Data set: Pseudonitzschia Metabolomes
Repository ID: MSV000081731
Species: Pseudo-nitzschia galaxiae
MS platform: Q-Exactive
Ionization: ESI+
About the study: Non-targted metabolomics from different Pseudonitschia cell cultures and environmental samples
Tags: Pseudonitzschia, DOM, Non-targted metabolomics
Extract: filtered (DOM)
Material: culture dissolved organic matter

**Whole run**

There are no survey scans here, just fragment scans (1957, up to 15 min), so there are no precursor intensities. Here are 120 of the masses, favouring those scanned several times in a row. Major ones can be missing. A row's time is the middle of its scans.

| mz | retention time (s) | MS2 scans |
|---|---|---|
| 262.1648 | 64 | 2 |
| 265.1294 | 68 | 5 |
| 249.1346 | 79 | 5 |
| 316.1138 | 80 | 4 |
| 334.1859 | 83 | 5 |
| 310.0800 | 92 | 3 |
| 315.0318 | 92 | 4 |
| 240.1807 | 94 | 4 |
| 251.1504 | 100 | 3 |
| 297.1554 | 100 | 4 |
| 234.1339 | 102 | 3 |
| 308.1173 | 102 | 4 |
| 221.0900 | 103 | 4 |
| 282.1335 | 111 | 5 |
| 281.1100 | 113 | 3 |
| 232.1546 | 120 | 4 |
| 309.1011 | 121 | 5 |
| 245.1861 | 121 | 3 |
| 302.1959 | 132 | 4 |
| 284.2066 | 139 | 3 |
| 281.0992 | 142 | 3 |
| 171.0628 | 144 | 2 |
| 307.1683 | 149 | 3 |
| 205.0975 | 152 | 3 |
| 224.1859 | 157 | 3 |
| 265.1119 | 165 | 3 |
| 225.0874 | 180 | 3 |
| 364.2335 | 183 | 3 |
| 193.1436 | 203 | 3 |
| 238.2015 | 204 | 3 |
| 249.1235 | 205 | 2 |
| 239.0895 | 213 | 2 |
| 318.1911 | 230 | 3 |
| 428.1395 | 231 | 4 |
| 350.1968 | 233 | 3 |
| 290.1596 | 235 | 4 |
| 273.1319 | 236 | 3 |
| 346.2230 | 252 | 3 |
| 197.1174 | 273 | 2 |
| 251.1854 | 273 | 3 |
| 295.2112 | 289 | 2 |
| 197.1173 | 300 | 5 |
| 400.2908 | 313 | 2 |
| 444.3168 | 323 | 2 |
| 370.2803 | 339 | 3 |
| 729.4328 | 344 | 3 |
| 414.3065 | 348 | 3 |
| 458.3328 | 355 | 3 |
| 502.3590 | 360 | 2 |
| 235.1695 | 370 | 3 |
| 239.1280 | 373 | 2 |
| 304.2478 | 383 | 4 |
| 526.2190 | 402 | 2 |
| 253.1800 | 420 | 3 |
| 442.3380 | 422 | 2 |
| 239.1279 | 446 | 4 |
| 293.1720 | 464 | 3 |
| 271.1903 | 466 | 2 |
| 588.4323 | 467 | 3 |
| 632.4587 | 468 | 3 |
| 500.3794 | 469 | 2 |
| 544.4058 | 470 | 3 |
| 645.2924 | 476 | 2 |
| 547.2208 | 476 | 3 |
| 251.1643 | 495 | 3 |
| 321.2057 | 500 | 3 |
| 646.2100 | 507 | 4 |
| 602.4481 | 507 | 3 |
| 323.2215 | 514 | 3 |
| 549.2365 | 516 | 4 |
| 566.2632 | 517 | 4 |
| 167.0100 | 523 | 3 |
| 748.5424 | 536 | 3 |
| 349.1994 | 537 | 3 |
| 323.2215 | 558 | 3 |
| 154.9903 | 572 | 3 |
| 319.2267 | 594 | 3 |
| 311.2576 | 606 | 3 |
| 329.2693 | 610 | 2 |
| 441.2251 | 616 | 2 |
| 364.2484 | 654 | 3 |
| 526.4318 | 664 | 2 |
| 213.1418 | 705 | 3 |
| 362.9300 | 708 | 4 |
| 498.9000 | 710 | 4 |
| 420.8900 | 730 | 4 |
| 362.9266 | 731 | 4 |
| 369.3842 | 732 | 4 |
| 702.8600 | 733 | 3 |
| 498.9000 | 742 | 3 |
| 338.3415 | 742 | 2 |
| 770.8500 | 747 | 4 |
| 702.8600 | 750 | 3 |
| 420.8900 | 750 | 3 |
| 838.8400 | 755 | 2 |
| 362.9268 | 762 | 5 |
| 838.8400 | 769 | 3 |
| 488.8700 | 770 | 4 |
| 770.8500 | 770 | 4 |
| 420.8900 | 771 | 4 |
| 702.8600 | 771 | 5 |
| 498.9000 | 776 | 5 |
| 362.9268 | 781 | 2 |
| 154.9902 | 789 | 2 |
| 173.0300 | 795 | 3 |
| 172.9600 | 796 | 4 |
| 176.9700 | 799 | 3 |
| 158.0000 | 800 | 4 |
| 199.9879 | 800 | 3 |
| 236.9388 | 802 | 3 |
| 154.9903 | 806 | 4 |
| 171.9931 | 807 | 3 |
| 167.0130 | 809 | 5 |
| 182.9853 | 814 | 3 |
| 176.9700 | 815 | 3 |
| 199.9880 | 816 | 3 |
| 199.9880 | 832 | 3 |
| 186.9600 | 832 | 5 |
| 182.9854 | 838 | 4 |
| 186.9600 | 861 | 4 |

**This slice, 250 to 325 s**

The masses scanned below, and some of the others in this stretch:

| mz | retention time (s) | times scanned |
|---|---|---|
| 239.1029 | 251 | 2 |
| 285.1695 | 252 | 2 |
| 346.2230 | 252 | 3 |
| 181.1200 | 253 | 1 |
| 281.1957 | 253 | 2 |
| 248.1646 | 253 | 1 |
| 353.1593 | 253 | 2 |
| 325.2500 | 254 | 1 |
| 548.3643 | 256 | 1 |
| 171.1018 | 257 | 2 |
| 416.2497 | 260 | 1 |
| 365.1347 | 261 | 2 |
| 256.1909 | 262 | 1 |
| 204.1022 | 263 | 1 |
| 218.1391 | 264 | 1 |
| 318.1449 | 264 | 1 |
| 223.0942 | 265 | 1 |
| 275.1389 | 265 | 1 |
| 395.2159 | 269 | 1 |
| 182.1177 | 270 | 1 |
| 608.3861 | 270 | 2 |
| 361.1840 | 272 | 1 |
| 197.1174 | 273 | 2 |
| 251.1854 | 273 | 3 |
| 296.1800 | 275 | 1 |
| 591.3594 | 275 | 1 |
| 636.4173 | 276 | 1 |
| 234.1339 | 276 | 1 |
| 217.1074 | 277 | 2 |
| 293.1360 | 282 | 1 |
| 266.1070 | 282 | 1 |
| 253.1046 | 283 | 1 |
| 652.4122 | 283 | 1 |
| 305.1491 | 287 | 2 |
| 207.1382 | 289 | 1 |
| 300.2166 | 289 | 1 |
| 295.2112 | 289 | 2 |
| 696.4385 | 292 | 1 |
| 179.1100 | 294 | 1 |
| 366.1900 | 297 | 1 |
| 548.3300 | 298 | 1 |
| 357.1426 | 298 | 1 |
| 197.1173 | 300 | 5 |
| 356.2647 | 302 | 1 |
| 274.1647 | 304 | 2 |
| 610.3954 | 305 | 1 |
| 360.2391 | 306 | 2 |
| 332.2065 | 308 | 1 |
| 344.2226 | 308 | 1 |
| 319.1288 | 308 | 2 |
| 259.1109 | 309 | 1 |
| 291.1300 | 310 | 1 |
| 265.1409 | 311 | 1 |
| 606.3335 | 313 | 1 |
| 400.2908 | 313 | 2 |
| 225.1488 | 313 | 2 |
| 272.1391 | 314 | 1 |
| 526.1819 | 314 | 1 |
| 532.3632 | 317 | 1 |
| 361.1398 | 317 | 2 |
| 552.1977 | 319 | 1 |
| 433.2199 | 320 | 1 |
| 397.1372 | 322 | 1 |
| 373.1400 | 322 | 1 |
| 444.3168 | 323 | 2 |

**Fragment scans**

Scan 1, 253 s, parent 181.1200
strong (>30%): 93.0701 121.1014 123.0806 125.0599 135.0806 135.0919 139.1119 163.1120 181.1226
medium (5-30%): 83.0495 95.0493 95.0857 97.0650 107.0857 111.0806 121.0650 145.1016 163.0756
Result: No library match. No formula scored well. Low-mass fragments fit 139.1119 C9H15O+, 135.0919 C8H11N2+, 135.0806 C9H11O+, 123.0806 C8H11O+, 121.0650 C8H9O+, 111.0806 C7H11O+, 107.0857 C8H11+.

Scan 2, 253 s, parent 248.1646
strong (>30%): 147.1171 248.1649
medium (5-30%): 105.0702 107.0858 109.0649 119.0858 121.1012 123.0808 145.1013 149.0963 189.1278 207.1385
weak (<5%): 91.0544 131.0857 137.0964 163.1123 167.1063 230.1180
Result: Best ion formula, uncertain: C15H22NO2+.
Assigned peaks: 91.0544 C7H7+; 105.0702 C8H9+; 107.0858 C8H11+; 109.0649 C7H9O+; 119.0858 C9H11+; 121.1012 C9H13+; 123.0808 C8H11O+; 131.0857 C10H11+; 137.0964 C9H13O+; 145.1013 C11H13+; 147.1171 C11H15+; 149.0963 C10H13O+ (loss of C5H9NO); 163.1123 C11H15O+ (loss of C4H7NO); 167.1063 C10H15O2+ (loss of C5H7N); 189.1278 C13H17O+ (loss of C2H5NO); 207.1385 C13H19O2+ (loss of C2H3N); 248.1649 precursor

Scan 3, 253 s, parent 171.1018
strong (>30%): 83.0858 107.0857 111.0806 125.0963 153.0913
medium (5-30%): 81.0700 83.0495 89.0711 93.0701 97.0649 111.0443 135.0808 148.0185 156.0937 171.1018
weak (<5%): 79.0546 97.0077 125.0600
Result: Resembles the [M+H]+ spectrum of 3-phenyllactic acid (O=C(O)C(O)Cc1ccccc1, m/z 167.0703); the precursor differs by +H4. 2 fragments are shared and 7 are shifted. Ion C9H15O3+, neutral C9H14O3. Most simply four more hydrogens, position undetermined. The link is tentative.
Assigned peaks: 79.0546 C6H7+ (loss of C3H8O3); 81.0700 C6H9+ (loss of C3H6O3); 83.0858 C6H11+ (loss of C3H4O3); 93.0701 C7H9+ (loss of C2H6O3); 107.0857 C8H11+ (loss of CH2O2 + H2O); 111.0806 C7H11O+ (loss of C2H4O2); 125.0600 C7H9O2+ (loss of C2H6O); 125.0963 C8H13O+ (loss of CH2O2); 135.0808 C9H11O+ (loss of 2 H2O); 153.0913 C9H13O2+ (loss of H2O); 171.1018 precursor

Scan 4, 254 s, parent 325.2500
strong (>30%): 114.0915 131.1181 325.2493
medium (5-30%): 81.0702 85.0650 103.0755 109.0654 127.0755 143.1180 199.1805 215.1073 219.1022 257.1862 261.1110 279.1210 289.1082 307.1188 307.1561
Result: Ion formula C18H33N2O3+; adduct and structure open.
Assigned peaks: 81.0702 C6H9+; 85.0650 C5H9O+; 103.0755 C5H11O2+; 109.0654 C7H9O+; 114.0915 C6H12NO+; 127.0755 C7H11O2+; 131.1181 C6H15N2O+; 143.1180 C7H15N2O+; 199.1805 C11H23N2O+; 257.1862 C13H25N2O3+ (loss of C5H8); 325.2493 precursor

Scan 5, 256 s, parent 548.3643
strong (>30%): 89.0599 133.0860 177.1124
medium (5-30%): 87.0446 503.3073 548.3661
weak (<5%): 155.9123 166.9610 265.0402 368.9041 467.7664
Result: Ion C24H54NO12+, likely [M+NH4]+ of C24H50O12; structure open. Likely class: Organooxygen compounds.
Assigned peaks: 87.0446 C4H7O2+; 89.0599 C4H9O2+; 133.0860 C6H13O3+; 177.1124 C8H17O4+; 503.3073 C22H47O12+ (loss of C2H7N); 548.3661 precursor
Possible structures for C24H50O12 [M+NH4]+ (probability): CCOCCOCCOCCOCCOCCOCCOCCOCCOCCOCCOCCO (in silico), p=13%; something else, p=87%

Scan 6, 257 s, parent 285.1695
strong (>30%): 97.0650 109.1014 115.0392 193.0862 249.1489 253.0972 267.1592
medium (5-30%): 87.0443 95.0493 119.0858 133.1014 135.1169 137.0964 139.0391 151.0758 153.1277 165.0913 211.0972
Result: Ion formula C15H25O5+; adduct and structure open.
Assigned peaks: 87.0443 C4H7O2+; 95.0493 C6H7O+; 97.0650 C6H9O+; 109.1014 C8H13+; 115.0392 C5H7O3+; 119.0858 C9H11+; 133.1014 C10H13+; 135.1169 C10H15+; 137.0964 C9H13O+; 139.0391 C7H7O3+; 151.0758 C9H11O2+; 153.1277 C10H17O+; 165.0913 C10H13O2+; 211.0972 C11H15O4+ (loss of C4H10O); 249.1489 C15H21O3+ (loss of 2 H2O); 267.1592 C15H23O4+ (loss of H2O)

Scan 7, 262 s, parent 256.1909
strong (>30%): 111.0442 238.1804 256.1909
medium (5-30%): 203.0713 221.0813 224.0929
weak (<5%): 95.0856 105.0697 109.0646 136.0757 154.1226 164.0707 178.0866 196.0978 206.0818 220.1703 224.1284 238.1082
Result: Ion formula C14H26NO3+; adduct and structure open.
Assigned peaks: 95.0856 C7H11+; 105.0697 C8H9+; 109.0646 C7H9O+; 111.0442 C6H7O2+; 136.0757 C8H10NO+; 154.1226 C9H16NO+; 220.1703 C14H22NO+ (loss of 2 H2O); 238.1804 C14H24NO2+ (loss of H2O); 256.1909 precursor

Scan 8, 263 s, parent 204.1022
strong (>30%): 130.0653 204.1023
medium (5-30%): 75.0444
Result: Ion formula C12H14NO2+; adduct and structure open.
Assigned peaks: 75.0444 C3H7O2+; 130.0653 C9H8N+ (loss of C3H6O2); 204.1023 precursor

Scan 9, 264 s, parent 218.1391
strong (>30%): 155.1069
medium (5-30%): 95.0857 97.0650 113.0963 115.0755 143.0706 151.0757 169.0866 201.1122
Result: Ion formula C10H20NO4+; adduct and structure open.
Assigned peaks: 95.0857 C7H11+; 97.0650 C6H9O+; 113.0963 C7H13O+; 115.0755 C6H11O2+; 143.0706 C7H11O3+ (loss of C3H9NO); 151.0757 C9H11O2+; 155.1069 C9H15O2+ (loss of CH5NO2); 169.0866 C9H13O3+; 201.1122 C10H17O4+ (loss of NH3)

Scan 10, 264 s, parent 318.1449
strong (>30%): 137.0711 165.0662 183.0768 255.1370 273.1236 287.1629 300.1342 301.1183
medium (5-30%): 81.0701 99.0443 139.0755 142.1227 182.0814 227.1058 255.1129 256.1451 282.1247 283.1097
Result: Ion formula C16H20N3O4+; adduct and structure open.
Assigned peaks: 81.0701 C6H9+; 99.0443 C5H7O2+; 137.0711 C7H9N2O+; 142.1227 C8H16NO+; 165.0662 C8H9N2O2+; 182.0814 C9H12NO3+; 183.0768 C8H11N2O3+; 255.1129 C15H15N2O2+ (loss of CH5NO2); 255.1370 C15H17N3O+•; 256.1451 C15H18N3O+ (loss of CH2O3); 273.1236 C15H17N2O3+ (loss of CH3NO); 282.1247 C16H16N3O2+ (loss of 2 H2O); 300.1342 C16H18N3O3+ (loss of H2O); 301.1183 C16H17N2O4+ (loss of NH3)

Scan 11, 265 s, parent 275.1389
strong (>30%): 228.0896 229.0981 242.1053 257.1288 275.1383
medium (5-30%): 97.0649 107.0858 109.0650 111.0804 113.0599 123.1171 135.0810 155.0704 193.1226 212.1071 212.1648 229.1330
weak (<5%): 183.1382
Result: Ion C15H19N2O3+, likely [M+H]+ of C15H18N2O3; structure open.
Assigned peaks: 97.0649 C6H9O+; 107.0858 C8H11+; 109.0650 C7H9O+; 111.0804 C7H11O+; 113.0599 C6H9O2+; 123.1171 C9H15+; 135.0810 C9H11O+; 155.0704 C8H11O3+; 193.1226 C12H17O2+ (loss of C3H2N2O); 212.1071 C14H14NO+ (loss of CH5NO2); 228.0896 C13H12N2O2+•; 229.0981 C13H13N2O2+ (loss of C2H6O); 229.1330 C14H17N2O+ (loss of CH2O2); 242.1053 C14H14N2O2+•; 257.1288 C15H17N2O2+ (loss of H2O); 275.1383 precursor

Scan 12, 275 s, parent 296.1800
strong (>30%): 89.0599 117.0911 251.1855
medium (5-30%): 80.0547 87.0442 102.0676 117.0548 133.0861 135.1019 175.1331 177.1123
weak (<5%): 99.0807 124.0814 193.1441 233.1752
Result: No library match. No formula scored well. Low-mass fragments fit 135.1019 C6H15O3+, 133.0861 C6H13O3+, 117.0911 C6H13O2+, 117.0548 C5H9O3+, 89.0599 C4H9O2+, 87.0442 C4H7O2+.

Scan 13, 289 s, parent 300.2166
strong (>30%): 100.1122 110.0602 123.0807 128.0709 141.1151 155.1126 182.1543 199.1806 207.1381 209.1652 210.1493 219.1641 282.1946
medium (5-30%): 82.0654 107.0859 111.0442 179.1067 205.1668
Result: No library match. Candidate ion formulas, none certain: C16H30NO4+ 0.36. Low-mass fragments fit 128.0709 C6H10NO2+, 123.0807 C8H11O+, 111.0442 C6H7O2+, 110.0602 C6H8NO+, 107.0859 C8H11+, 100.1122 C6H14N+, 82.0654 C5H8N+.

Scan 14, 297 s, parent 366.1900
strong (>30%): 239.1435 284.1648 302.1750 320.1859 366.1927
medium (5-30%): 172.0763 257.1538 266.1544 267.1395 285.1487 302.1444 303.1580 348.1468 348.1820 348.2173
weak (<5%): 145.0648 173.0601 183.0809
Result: Best ion formula, uncertain: C19H28NO6+.
Assigned peaks: 145.0648 C10H9O+; 172.0763 C11H10NO+; 173.0601 C11H9O2+; 183.0809 C13H11O+; 239.1435 C17H19O+; 257.1538 C17H21O2+; 266.1544 C18H20NO+; 284.1648 C18H22NO2+; 285.1487 C18H21O3+; 302.1750 C18H24NO3+ (loss of CH2O2 + H2O); 320.1859 C18H26NO4+ (loss of CH2O2); 348.1820 C19H26NO5+ (loss of H2O); 366.1927 precursor

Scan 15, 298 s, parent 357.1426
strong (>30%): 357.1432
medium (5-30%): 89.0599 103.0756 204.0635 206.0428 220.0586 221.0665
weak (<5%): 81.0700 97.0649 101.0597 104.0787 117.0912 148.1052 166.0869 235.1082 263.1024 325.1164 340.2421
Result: Best ion formula, uncertain: C17H22N2NaO5+. Another ion of the same compound would help confirm this.
Assigned peaks: 81.0700 C6H9+; 97.0649 C6H9O+; 101.0597 C5H9O2+; 103.0756 C5H11O2+; 117.0912 C6H13O2+; 166.0869 C9H12NO2+; 204.0635 C9H11NNaO3+; 206.0428 C8H9NNaO4+; 220.0586 C9H11NNaO4+; 221.0665 C9H12NNaO4+•; 235.1082 C12H15N2O3+; 263.1024 C13H15N2O4+ (loss of C4H7NaO); 325.1164 C16H18N2NaO4+ (loss of CH4O); 357.1432 precursor

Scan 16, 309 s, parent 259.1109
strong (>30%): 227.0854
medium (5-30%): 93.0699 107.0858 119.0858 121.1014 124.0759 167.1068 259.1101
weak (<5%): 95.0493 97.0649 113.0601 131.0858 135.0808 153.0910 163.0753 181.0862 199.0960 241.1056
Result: Ion C11H19N2O3S+, likely [M+H]+ of C11H18N2O3S; structure open.
Assigned peaks: 93.0699 C7H9+; 95.0493 C6H7O+; 97.0649 C6H9O+; 107.0858 C8H11+; 113.0601 C6H9O2+; 119.0858 C9H11+; 121.1014 C9H13+; 124.0759 C7H10NO+; 131.0858 C10H11+; 135.0808 C9H11O+; 153.0910 C9H13O2+; 163.0753 C10H11O2+; 167.1068 C10H15O2+ (loss of CH4N2OS); 181.0862 C10H13O3+ (loss of CH6N2S); 227.0854 C10H15N2O2S+ (loss of CH4O); 259.1101 precursor
Possible structures for C11H18N2O3S [M+H]+ (probability): COC(=O)CCCCC1SCC2NC(=O)NC21, p=18%; something else, p=82%

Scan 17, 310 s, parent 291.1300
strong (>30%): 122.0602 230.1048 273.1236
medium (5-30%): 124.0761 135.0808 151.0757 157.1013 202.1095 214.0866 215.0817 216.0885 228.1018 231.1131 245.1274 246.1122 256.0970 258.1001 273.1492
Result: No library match. No formula scored well. Low-mass fragments fit 135.0808 C9H11O+, 124.0761 C7H10NO+, 122.0602 C7H8NO+.

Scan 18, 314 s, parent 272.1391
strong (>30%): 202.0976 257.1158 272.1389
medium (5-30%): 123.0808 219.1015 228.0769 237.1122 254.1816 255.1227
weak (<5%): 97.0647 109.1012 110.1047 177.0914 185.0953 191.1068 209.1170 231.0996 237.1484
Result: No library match. Candidate ion formulas, none certain: C15H18N3O2+ 0.76. Top candidate: [M+H]+ of C15H17N3O2. Under C15H18N3O2+: assigned product ions: 228.0769 C12H10N3O2+, 202.0976 C11H12N3O+, 177.0914 C11H13O2+, 123.0808 C8H11O+, 109.1012 C8H13+.

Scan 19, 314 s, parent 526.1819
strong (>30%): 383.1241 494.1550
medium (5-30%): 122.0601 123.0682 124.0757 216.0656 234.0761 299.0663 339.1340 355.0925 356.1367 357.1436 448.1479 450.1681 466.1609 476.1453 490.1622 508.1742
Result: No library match. Candidate ion formulas, none certain: C26H28N3O9+ 0.56. Top candidate: [M+H]+ of C26H27N3O9. Under C26H28N3O9+: assigned ions: 508.1742 C26H26N3O8+, 494.1550 C25H24N3O8+, 490.1622 C26H24N3O7+, 476.1453 C25H22N3O7+, 466.1609 C24H24N3O7+, 383.1241 C20H19N2O6+, 357.1436 C19H21N2O5+, 355.0925 C18H15N2O6+, 339.1340 C19H19N2O4+, 299.0663 C15H11N2O5+, 234.0761 C12H12NO4+, 216.0656 C12H10NO3+, 124.0757 C7H10NO+, 122.0601 C7H8NO+. Precursor loses CH4O to 494.1550, C2H4O2 to 466.1609.

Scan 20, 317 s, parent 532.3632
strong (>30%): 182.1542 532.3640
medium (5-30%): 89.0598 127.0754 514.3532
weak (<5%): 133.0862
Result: Best ion formula, uncertain: C31H50NO6+.
Assigned peaks: 127.0754 C7H11O2+; 182.1542 C11H20NO+; 514.3532 C31H48NO5+ (loss of H2O); 532.3640 precursor

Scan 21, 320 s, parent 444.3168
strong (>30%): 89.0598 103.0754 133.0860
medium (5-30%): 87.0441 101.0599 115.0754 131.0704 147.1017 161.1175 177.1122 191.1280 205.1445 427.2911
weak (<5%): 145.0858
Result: Ion C20H46NO9+, likely [M+NH4]+ of C20H42O9; structure open.
Assigned peaks: 87.0441 C4H7O2+; 89.0598 C4H9O2+; 101.0599 C5H9O2+; 103.0754 C5H11O2+; 115.0754 C6H11O2+; 131.0704 C6H11O3+; 133.0860 C6H13O3+; 145.0858 C7H13O3+; 147.1017 C7H15O3+; 161.1175 C8H17O3+; 177.1122 C8H17O4+; 191.1280 C9H19O4+; 205.1445 C10H21O4+; 427.2911 C20H43O9+ (loss of NH3)

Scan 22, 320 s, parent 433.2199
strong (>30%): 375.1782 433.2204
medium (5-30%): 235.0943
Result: Ion formula C22H34NaO7+; adduct and structure open.
Assigned peaks: 235.0943 C11H16NaO4+; 375.1782 C19H28NaO6+ (loss of C3H6O); 433.2204 precursor

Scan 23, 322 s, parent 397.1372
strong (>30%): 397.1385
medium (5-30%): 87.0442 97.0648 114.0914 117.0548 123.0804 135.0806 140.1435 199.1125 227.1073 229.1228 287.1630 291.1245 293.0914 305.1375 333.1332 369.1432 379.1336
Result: Ion C19H22N2NaO6+, likely [M+Na]+ of C19H22N2O6; structure open. Another ion of the same compound would help confirm this.
Assigned peaks: 87.0442 C4H7O2+; 97.0648 C6H9O+; 114.0914 C6H12NO+; 117.0548 C5H9O3+; 123.0804 C8H11O+; 135.0806 C9H11O+; 140.1435 C9H18N+; 199.1125 C14H15O+; 227.1073 C15H15O2+; 229.1228 C15H17O2+; 291.1245 C17H18NNaO2+•; 293.0914 C17H13N2O3+; 333.1332 C18H21O6+ (loss of CHN2Na); 369.1432 C18H22N2NaO5+ (loss of CO); 397.1385 precursor

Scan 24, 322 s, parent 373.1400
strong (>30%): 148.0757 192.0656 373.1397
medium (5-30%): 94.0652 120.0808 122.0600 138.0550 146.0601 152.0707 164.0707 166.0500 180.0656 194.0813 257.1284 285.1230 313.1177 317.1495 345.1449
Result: Best ion formula, uncertain: C19H21N2O6+.
Assigned peaks: 94.0652 C6H8N+; 120.0808 C8H10N+; 122.0600 C7H8NO+; 138.0550 C7H8NO2+; 146.0601 C9H8NO+; 148.0757 C9H10NO+; 152.0707 C8H10NO2+; 164.0707 C9H10NO2+; 166.0500 C8H8NO3+; 180.0656 C9H10NO3+; 192.0656 C10H10NO3+; 194.0813 C10H12NO3+; 257.1284 C15H17N2O2+; 285.1230 C16H17N2O3+ (loss of C3H4O3); 313.1177 C17H17N2O4+ (loss of C2H4O2); 317.1495 C17H21N2O4+ (loss of C2O2); 345.1449 C18H21N2O5+ (loss of CO); 373.1397 precursor

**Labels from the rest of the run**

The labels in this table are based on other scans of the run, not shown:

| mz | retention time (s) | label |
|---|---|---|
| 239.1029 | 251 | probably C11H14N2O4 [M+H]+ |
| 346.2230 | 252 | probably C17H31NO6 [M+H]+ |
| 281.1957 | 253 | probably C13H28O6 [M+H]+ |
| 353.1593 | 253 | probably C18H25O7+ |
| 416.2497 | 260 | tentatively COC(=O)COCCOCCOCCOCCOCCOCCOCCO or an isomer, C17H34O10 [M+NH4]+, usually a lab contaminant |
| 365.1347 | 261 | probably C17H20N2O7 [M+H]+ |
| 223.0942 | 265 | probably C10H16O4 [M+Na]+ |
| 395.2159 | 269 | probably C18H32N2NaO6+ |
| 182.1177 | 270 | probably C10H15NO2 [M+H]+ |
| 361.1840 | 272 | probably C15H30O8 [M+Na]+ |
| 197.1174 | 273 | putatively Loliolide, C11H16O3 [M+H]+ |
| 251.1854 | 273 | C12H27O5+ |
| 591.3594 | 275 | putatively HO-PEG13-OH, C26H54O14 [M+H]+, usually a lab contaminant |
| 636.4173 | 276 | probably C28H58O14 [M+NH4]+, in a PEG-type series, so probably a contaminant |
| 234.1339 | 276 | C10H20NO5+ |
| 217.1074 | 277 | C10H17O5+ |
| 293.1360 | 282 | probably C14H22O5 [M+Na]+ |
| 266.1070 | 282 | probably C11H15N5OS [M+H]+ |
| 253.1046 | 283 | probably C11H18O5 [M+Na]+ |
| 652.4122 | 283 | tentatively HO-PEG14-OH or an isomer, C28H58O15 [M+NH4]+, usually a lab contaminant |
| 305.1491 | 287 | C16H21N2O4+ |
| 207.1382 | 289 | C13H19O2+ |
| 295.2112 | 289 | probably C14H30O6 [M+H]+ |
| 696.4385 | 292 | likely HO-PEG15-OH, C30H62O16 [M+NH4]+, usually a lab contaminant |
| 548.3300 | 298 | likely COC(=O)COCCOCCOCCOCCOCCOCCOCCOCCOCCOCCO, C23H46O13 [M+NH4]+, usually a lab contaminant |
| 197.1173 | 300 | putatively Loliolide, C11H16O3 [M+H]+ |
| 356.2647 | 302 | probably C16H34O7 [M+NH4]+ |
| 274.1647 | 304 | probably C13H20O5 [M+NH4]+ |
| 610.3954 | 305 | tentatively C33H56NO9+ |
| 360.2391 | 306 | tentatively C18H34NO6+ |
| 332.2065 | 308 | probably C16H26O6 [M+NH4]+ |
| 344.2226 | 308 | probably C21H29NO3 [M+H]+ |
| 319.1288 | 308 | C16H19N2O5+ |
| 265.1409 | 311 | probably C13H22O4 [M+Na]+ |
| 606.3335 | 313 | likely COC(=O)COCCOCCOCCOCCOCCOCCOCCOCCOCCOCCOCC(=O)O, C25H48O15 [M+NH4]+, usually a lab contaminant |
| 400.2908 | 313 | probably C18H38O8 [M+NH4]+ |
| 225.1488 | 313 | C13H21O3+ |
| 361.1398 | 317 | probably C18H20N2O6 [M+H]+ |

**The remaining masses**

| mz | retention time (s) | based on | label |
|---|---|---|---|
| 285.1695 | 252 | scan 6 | C15H25O5+ |
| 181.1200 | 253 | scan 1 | unknown |
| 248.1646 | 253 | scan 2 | tentatively C15H22NO2+ |
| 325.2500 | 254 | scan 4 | C18H33N2O3+ |
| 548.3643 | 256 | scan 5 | probably C24H50O12 [M+NH4]+, in a PEG-type series, so probably a contaminant |
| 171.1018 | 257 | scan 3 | probably C9H14O3 [M+H]+ |
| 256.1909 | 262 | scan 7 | C14H26NO3+ |
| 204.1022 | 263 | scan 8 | C12H14NO2+ |
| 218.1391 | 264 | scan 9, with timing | probably [M+NH4]+ of the molecule that gives 223.0942 (C10H16O4) |
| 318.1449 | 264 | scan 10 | C16H20N3O4+ |
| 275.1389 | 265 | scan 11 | probably C15H18N2O3 [M+H]+ |
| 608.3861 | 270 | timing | probably [M+NH4]+ of the molecule that gives 591.3594 (putatively HO-PEG13-OH), usually a lab contaminant |
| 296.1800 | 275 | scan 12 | unknown |
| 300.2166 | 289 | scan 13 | unknown |
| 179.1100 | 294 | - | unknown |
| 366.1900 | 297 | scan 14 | tentatively C19H28NO6+ |
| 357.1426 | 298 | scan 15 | tentatively C17H22N2NaO5+ |
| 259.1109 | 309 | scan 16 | probably C11H18N2O3S [M+H]+ |
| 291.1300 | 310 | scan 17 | unknown |
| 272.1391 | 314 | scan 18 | unknown |
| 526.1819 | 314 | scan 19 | unknown |
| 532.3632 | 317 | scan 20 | tentatively C31H50NO6+ |
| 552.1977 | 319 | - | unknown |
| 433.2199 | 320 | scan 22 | C22H34NaO7+ |
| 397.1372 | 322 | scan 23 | probably C19H22N2O6 [M+Na]+ |
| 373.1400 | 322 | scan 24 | tentatively C19H21N2O6+ |
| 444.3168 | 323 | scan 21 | probably C20H42O9 [M+NH4]+ |

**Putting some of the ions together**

- At 265 s, 2 masses probably come from one molecule, C10H16O4: 223.0942 [M+Na]+ and 218.1391 [M+NH4]+.
- At 275 s, 2 masses probably come from one molecule, putatively HO-PEG13-OH (C26H54O14), usually a lab contaminant: 591.3594 [M+H]+ and 608.3861 [M+NH4]+.